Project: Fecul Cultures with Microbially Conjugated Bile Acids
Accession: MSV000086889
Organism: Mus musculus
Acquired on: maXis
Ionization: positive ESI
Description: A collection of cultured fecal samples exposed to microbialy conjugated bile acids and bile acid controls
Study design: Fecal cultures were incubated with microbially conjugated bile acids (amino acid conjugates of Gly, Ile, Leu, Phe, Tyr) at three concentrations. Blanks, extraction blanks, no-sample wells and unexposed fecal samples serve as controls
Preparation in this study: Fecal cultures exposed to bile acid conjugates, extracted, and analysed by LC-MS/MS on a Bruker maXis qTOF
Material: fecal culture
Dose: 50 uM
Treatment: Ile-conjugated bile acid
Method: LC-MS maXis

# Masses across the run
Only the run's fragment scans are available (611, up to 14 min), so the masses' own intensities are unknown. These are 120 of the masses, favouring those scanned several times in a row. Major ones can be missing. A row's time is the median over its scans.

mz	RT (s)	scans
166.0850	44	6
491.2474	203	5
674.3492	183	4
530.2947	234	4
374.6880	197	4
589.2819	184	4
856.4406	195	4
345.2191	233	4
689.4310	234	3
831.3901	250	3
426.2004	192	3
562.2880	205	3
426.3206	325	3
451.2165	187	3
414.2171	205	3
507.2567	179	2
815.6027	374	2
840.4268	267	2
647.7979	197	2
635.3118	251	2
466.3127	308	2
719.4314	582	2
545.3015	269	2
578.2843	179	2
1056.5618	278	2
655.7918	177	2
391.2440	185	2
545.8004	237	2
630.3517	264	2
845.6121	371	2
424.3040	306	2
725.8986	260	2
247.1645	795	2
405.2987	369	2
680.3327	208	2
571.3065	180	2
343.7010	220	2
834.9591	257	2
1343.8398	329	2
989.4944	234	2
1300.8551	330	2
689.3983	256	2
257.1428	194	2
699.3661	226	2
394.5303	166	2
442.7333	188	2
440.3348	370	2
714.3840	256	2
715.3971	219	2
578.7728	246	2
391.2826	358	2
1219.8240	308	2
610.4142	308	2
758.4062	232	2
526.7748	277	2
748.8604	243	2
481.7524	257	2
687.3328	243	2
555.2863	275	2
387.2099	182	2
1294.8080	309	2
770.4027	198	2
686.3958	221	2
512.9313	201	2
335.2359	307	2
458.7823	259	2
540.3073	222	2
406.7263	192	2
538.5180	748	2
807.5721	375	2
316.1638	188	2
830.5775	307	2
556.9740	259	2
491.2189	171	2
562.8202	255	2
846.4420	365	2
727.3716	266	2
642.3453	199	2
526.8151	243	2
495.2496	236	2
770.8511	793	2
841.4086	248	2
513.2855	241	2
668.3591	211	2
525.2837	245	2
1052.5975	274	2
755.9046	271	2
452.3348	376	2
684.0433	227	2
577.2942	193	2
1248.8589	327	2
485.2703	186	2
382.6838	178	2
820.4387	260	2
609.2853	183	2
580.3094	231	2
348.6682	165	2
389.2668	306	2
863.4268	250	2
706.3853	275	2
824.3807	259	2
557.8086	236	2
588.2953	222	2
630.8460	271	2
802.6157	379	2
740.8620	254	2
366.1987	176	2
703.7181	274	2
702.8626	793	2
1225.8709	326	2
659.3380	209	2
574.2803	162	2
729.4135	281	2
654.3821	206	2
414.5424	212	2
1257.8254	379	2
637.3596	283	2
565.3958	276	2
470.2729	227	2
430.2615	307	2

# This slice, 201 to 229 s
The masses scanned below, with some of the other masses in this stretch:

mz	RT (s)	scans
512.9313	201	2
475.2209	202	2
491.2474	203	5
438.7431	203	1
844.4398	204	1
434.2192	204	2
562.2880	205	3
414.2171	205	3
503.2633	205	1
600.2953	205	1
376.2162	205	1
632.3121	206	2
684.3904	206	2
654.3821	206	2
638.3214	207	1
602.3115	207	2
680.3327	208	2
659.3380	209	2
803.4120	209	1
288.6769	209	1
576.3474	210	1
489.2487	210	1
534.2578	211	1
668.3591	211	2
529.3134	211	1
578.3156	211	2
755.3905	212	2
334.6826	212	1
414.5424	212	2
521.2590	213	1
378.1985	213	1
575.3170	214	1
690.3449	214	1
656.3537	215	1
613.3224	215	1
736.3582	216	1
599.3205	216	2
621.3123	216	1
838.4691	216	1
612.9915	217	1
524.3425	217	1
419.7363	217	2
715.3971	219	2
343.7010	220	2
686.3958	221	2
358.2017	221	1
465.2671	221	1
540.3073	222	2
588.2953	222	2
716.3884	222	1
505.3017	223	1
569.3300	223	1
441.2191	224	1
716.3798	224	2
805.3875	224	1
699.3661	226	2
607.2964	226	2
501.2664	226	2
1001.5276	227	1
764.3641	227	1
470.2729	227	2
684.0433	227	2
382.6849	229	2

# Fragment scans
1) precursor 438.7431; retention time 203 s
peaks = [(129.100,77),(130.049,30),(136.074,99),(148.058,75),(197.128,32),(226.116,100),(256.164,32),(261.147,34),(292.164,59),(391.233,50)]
Not annotated.

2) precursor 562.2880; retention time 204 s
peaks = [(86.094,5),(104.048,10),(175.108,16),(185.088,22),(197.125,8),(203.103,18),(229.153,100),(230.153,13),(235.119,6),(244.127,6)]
Fragment formulas: 244.127 C10H18N3O4+, 229.153 C11H21N2O3+, 203.103 C8H15N2O4+, 104.048 C7H6N+. C24H44N5O8S+; most likely C24H43N5O8S as [M+H]+. No structure assigned.

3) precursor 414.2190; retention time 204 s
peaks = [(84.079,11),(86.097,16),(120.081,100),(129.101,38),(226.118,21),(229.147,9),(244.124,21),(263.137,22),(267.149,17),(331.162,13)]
Small ions: 86.097 C5H12N+, 84.079 C5H10N+.

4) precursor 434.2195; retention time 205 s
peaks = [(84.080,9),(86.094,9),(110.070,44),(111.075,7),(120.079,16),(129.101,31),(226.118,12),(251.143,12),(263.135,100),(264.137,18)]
Small ions: 86.094 C5H12N+, 84.080 C5H10N+.

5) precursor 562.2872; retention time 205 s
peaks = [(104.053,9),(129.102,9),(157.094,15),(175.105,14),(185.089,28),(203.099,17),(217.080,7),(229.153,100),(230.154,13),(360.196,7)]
Fragment formulas: 229.153 C11H21N2O3+, 175.105 C7H15N2O3+, 129.102 C6H13N2O+, 104.053 C4H10NS+. C24H44N5O8S+; most likely C24H43N5O8S as [M+H]+. No structure assigned.

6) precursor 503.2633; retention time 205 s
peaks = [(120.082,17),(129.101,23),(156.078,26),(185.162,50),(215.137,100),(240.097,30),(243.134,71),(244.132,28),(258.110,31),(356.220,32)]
No annotation.

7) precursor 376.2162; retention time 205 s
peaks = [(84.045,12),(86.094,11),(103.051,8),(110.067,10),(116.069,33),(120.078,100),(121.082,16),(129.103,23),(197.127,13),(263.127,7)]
Small ions: 116.069 C5H10NO2+, 86.094 C5H12N+, 84.045 C4H6NO+.

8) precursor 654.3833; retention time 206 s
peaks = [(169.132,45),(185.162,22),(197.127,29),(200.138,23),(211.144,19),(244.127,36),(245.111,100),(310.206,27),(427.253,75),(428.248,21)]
Best ion formula, uncertain: C31H53N6O9+. The selected precursor is its M+1 isotope peak.

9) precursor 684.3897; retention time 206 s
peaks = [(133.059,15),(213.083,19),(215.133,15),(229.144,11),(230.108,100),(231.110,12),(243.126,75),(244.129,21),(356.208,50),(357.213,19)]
C31H54N7O10+; most likely C31H53N7O10 as [M+H]+. No structure assigned. Class: Carboxylic acids and derivatives.

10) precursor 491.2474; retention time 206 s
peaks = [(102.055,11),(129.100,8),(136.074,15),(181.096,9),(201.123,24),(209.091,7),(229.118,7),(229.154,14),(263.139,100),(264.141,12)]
Assigned product ions: 229.154 C11H21N2O3+, 201.123 C9H17N2O3+, 136.074 C8H10NO+. Best ion formula, uncertain: C24H35N4O7+.

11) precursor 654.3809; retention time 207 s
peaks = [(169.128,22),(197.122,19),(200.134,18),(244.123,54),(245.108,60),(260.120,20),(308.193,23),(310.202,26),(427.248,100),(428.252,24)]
Best ion formula, uncertain: C31H53N6O9+. The selected precursor is its M+1 isotope peak.

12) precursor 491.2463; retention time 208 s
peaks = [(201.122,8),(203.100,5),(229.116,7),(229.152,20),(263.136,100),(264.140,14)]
Fragments: 263.136 C14H19N2O3+, 229.152 C11H21N2O3+, 229.116 C10H17N2O4+, 203.100 C8H15N2O4+, 201.122 C9H17N2O3+. Best ion formula, uncertain: C24H35N4O7+.

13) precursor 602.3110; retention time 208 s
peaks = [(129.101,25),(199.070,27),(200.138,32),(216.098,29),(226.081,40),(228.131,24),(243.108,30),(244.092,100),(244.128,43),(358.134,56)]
Peaks explained: 358.134 C13H20N5O7+, 200.138 C9H18N3O2+, 129.101 C6H13N2O+. C25H44N7O10+; most likely C25H43N7O10 as [M+H]+. No structure assigned.
Candidates for C25H43N7O10 [M+H]+, with the chance of each: CC(C)CC(NC(=O)C(CC(C)C)NC(=O)C(CC(N)=O)NC(=O)C(CCC(=O)O)NC(=O)C(N)CC(N)=O)C(=O)O 0.12 | not listed 0.88

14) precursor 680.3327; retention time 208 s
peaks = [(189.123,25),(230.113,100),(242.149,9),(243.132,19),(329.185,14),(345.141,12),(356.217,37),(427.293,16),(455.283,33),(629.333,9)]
Not annotated.

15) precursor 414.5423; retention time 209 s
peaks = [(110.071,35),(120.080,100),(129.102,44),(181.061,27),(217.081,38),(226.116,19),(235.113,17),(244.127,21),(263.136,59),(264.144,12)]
Small ions: 120.080 C8H10N+. Commonly read as 120.080 (phenylalanine immonium), though other structures fit.

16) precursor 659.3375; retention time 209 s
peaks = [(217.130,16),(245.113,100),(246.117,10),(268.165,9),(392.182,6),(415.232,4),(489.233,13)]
[M+H]+ of C32H46N6O9; probably CC(NC(=O)C(N)C(C)C)C(=O)N1CCCC1C(=O)NC(Cc1ccccc1)C(=O)N1CCCC1C(=O)NC(CCC(=O)O)C(=O)O or a near isomer. Class: Carboxylic acids and derivatives.

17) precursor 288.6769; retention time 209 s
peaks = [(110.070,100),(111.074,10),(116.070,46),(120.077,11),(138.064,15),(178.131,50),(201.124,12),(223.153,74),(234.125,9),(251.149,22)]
Not annotated.

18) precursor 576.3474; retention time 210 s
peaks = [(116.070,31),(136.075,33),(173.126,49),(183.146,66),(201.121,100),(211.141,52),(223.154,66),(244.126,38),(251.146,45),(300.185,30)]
Assigned product ions: 201.121 C9H17N2O3+, 173.126 C8H17N2O2+. Best ion formula, uncertain: C28H46N7O6+.
Candidates for C28H45N7O6 [M+H]+, with the chance of each: CC(C)CC(NC(=O)C1CCCN1C(=O)C(CC(C)C)NC(=O)C(N)Cc1cnc[nH]1)C(=O)N1CCCC1C(=O)O 0.27 | CC(C)CC(N)C(=O)NC(Cc1cnc[nH]1)C(=O)N1CCCC1C(=O)NC(CC(C)C)C(=O)N1CCCC1C(=O)O (in silico) 0.03 | not listed 0.70

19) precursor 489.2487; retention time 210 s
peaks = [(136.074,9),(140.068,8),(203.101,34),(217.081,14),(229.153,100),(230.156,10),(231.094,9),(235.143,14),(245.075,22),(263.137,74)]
Best ion formula, uncertain: C21H37N4O9+. This spectrum alone may not be enough to confirm it.

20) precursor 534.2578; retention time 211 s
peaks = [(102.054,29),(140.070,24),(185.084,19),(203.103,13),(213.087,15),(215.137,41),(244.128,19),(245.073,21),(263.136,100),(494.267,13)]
Small ions: 102.054 C4H8NO2+.

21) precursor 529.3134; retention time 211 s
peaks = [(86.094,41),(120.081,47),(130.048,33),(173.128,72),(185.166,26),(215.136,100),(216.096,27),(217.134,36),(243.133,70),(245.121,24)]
Small ions: 86.094 C5H12N+. Commonly read as 86.094 (leucine or isoleucine immonium), though other structures fit.

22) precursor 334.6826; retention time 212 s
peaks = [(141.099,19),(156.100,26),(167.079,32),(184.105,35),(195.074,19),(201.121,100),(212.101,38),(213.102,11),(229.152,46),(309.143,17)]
Unassigned.

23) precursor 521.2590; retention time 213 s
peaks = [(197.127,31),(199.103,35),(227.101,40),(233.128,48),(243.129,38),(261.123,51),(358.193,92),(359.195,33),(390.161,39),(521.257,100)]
C25H37N4O8+; most likely C25H36N4O8 as [M+H]+. No structure assigned. This scan alone may not settle the call.
Candidates for C25H36N4O8 [M+H]+, with the chance of each: CCC(C)C(NC(=O)C(CCC(=O)O)NC(=O)C1CCCN1C(=O)C(N)Cc1ccc(O)cc1)C(=O)O (in silico) 0.08 | CC(C)CC(NC(=O)C(CCC(=O)O)NC(=O)C1CCCN1C(=O)C(N)Cc1ccc(O)cc1)C(=O)O (in silico) 0.07 | not listed 0.85

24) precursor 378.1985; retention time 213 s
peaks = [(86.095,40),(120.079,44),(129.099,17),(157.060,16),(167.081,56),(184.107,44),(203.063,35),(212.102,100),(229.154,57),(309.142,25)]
Probably not a sample metabolite as such: magnesium adduct ion, MgC18H30N2O5+.

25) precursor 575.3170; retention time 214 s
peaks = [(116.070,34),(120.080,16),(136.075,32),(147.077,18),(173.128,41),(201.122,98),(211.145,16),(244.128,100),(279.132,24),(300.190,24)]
Small ions: 116.070 C5H10NO2+.

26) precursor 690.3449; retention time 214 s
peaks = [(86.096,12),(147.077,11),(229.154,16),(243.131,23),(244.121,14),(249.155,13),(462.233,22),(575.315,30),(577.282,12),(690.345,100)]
Best ion formula, uncertain: C30H49N7NaO10+. Another ion of the same compound would help confirm this.

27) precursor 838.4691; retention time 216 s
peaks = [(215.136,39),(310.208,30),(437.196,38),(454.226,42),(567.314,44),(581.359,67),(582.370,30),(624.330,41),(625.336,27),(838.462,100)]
Tentatively CC(C)CC(NC(=O)C(NC(=O)C1CCCN1C(=O)C(CCC(=O)O)NC(=O)C(N)CCC(N)=O)C(C)C)C(=O)NCC(=O)N1CCCC1C(=O)NC(C(=O)O)C(C)C or a related isomer (C38H63N9O12, [M+H]+).
Candidates for C38H63N9O12 [M+H]+, with the chance of each: CC(C)CC(NC(=O)C(NC(=O)C1CCCN1C(=O)C(CCC(=O)O)NC(=O)C(N)CCC(N)=O)C(C)C)C(=O)NCC(=O)N1CCCC1C(=O)NC(C(=O)O)C(C)C 0.30 | not listed 0.70

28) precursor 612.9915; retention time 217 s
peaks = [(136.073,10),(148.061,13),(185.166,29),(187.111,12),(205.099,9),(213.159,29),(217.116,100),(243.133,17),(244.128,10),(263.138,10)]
No confident match or formula.

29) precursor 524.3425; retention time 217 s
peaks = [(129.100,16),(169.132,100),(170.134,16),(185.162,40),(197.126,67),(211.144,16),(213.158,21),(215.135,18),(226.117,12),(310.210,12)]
Not annotated.

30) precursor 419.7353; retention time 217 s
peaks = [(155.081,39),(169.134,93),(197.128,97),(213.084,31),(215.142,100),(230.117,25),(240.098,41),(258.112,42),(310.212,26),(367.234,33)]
Small ions: 169.134 C9H17N2O+.

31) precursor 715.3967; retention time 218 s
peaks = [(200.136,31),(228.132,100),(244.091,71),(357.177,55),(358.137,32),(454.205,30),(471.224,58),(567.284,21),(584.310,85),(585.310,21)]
C31H55N8O11+; most likely C31H54N8O11 as [M+H]+. No structure assigned. This scan alone may not settle the call.

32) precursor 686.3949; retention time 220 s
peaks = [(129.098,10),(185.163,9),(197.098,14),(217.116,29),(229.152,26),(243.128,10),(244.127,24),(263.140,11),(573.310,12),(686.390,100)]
Best ion formula, uncertain: C33H52N9O7+. This spectrum alone may not be enough to confirm it.
Candidates for C33H51N9O7 [M+H]+, with the chance of each: CCC(C)C(NC(=O)C1CCCN1C(=O)C(Cc1ccccc1)NC(=O)C1CCCN1C(=O)CNC(=O)C(N)CCCNC(=N)N)C(=O)O 0.31 | not listed 0.69

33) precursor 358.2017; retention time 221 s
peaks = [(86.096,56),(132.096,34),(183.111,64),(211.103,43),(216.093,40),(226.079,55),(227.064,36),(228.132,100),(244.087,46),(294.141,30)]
Small ions: 86.096 C5H12N+. Commonly read as 86.096 (leucine or isoleucine immonium), though other structures fit.

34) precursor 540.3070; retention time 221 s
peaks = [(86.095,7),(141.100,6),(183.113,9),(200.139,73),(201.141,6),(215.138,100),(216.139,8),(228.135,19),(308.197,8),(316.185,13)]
Small ions: 86.095 C5H12N+. Candidate ion formulas, none certain: C27H46N3O6S+, score 0.36.

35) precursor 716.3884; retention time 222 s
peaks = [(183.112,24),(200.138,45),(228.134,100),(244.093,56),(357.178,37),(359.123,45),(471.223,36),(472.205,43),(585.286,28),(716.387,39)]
Peaks explained: 228.134 C10H18N3O3+, 200.138 C9H18N3O2+. C31H54N7O12+; most likely C31H53N7O12 as [M+H]+. No structure assigned.

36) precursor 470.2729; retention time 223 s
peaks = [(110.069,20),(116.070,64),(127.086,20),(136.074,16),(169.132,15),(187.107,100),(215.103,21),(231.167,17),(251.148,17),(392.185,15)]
Small ions: 116.070 C5H10NO2+.

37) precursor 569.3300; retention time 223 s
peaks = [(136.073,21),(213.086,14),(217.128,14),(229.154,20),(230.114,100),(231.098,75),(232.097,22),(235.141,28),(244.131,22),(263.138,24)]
No confident match or formula.

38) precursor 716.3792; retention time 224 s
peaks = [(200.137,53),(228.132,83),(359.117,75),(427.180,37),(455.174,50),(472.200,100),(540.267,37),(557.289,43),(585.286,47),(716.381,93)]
Peaks explained: 228.132 C10H18N3O3+, 200.137 C9H18N3O2+. C31H54N7O12+; most likely C31H53N7O12 as [M+H]+. No structure assigned.

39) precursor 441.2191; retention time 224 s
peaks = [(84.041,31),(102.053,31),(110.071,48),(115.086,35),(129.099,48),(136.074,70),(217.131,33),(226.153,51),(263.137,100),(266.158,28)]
Small ions: 115.086 C5H11N2O+, 102.053 C4H8NO2+.

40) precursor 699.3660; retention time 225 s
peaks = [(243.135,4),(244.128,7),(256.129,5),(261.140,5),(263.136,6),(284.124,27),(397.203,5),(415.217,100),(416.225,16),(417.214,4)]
Appears at about the same time as scan 35, and together they fit one molecule, C31H53N7O12, as [M+H]+ there and [M+H-NH3]+ here. Without that clue: Candidate ion formulas, none certain: C43H50F3N2O3+, score 0.84. If right, neutral C43H49F3N2O3, [M+H]+.

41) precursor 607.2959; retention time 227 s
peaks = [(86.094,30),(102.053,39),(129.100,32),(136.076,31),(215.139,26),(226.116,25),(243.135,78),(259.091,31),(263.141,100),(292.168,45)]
Small ions: 102.053 C4H8NO2+, 86.094 C5H12N+. Commonly read as 86.094 (leucine or isoleucine immonium), though other structures fit.

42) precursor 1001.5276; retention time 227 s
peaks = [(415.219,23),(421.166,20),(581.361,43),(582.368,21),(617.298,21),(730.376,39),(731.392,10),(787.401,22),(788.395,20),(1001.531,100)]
Tentatively CC(C)CC(NC(=O)C(NC(=O)C1CCCN1C(=O)C(CCC(=O)O)NC(=O)C(CCC(N)=O)NC(=O)C(N)Cc1ccc(O)cc1)C(C)C)C(=O)NCC(=O)N1CCCC1C(=O)NC(C(=O)O)C(C)C or a related isomer (C47H72N10O14, [M+H]+). This scan alone may not settle the call.
Candidates for C47H72N10O14 [M+H]+, with the chance of each: CC(C)CC(NC(=O)C(NC(=O)C1CCCN1C(=O)C(CCC(=O)O)NC(=O)C(CCC(N)=O)NC(=O)C(N)Cc1ccc(O)cc1)C(C)C)C(=O)NCC(=O)N1CCCC1C(=O)NC(C(=O)O)C(C)C 0.31 | not listed 0.69

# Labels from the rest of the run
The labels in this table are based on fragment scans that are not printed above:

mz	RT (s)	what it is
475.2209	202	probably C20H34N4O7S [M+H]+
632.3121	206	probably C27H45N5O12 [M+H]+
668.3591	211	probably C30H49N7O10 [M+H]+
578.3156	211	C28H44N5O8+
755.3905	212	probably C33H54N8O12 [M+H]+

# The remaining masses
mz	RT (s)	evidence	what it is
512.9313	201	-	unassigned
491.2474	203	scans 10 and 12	tentatively C24H35N4O7+
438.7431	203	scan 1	unassigned
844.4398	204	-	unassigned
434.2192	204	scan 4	unassigned
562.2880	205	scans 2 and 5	probably C24H43N5O8S [M+H]+
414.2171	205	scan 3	unassigned
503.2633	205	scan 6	unassigned
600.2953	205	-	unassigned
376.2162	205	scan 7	unassigned
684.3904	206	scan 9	probably C31H53N7O10 [M+H]+
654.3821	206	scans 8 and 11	perhaps an isotope peak of C31H53N6O9+
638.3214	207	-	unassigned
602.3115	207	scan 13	probably C25H43N7O10 [M+H]+
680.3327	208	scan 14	unassigned
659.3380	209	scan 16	likely CC(NC(=O)C(N)C(C)C)C(=O)N1CCCC1C(=O)NC(Cc1ccccc1)C(=O)N1CCCC1C(=O)NC(CCC(=O)O)C(=O)O or an isomer, C32H46N6O9 [M+H]+
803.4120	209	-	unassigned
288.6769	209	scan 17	unassigned
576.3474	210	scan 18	tentatively C28H46N7O6+
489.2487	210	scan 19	tentatively C21H37N4O9+
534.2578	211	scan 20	unassigned
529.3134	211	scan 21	unassigned
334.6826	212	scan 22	unassigned
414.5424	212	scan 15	unassigned
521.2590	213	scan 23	probably C25H36N4O8 [M+H]+
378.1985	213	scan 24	probably a magnesium adduct ion
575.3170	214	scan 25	unassigned
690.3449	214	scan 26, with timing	probably [M+Na]+ of the molecule that gives 668.3591 (C30H49N7O10)
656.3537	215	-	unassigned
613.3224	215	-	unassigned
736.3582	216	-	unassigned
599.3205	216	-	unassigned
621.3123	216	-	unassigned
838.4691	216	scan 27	tentatively CC(C)CC(NC(=O)C(NC(=O)C1CCCN1C(=O)C(CCC(=O)O)NC(=O)C(N)CCC(N)=O)C(C)C)C(=O)NCC(=O)N1CCCC1C(=O)NC(C(=O)O)C(C)C or an isomer, C38H63N9O12 [M+H]+
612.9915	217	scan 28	unassigned
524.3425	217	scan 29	unassigned
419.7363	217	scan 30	unassigned
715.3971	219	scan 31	probably C31H54N8O11 [M+H]+
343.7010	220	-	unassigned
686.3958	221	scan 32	tentatively C33H52N9O7+
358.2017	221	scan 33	unassigned
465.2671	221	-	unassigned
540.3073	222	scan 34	unassigned
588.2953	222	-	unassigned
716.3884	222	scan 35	probably C31H53N7O12 [M+H]+
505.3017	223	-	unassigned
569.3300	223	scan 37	unassigned
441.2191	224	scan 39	unassigned
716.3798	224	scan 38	probably C31H53N7O12 [M+H]+
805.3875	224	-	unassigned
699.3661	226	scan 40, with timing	probably [M+H-NH3]+ of the molecule that gives 716.3884 (C31H53N7O12)
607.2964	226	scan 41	unassigned
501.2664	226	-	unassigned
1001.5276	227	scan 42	tentatively CC(C)CC(NC(=O)C(NC(=O)C1CCCN1C(=O)C(CCC(=O)O)NC(=O)C(CCC(N)=O)NC(=O)C(N)Cc1ccc(O)cc1)C(C)C)C(=O)NCC(=O)N1CCCC1C(=O)NC(C(=O)O)C(C)C or an isomer, C47H72N10O14 [M+H]+
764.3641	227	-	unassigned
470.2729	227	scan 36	unassigned
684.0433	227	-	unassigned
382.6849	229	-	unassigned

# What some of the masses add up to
- At 211 s, 2 masses probably come from one molecule, C30H49N7O10: 668.3591 [M+H]+ and 690.3449 [M+Na]+.
- At 222 s, 2 masses probably come from one molecule, C31H53N7O12: 716.3884 [M+H]+ and 699.3661 [M+H-NH3]+.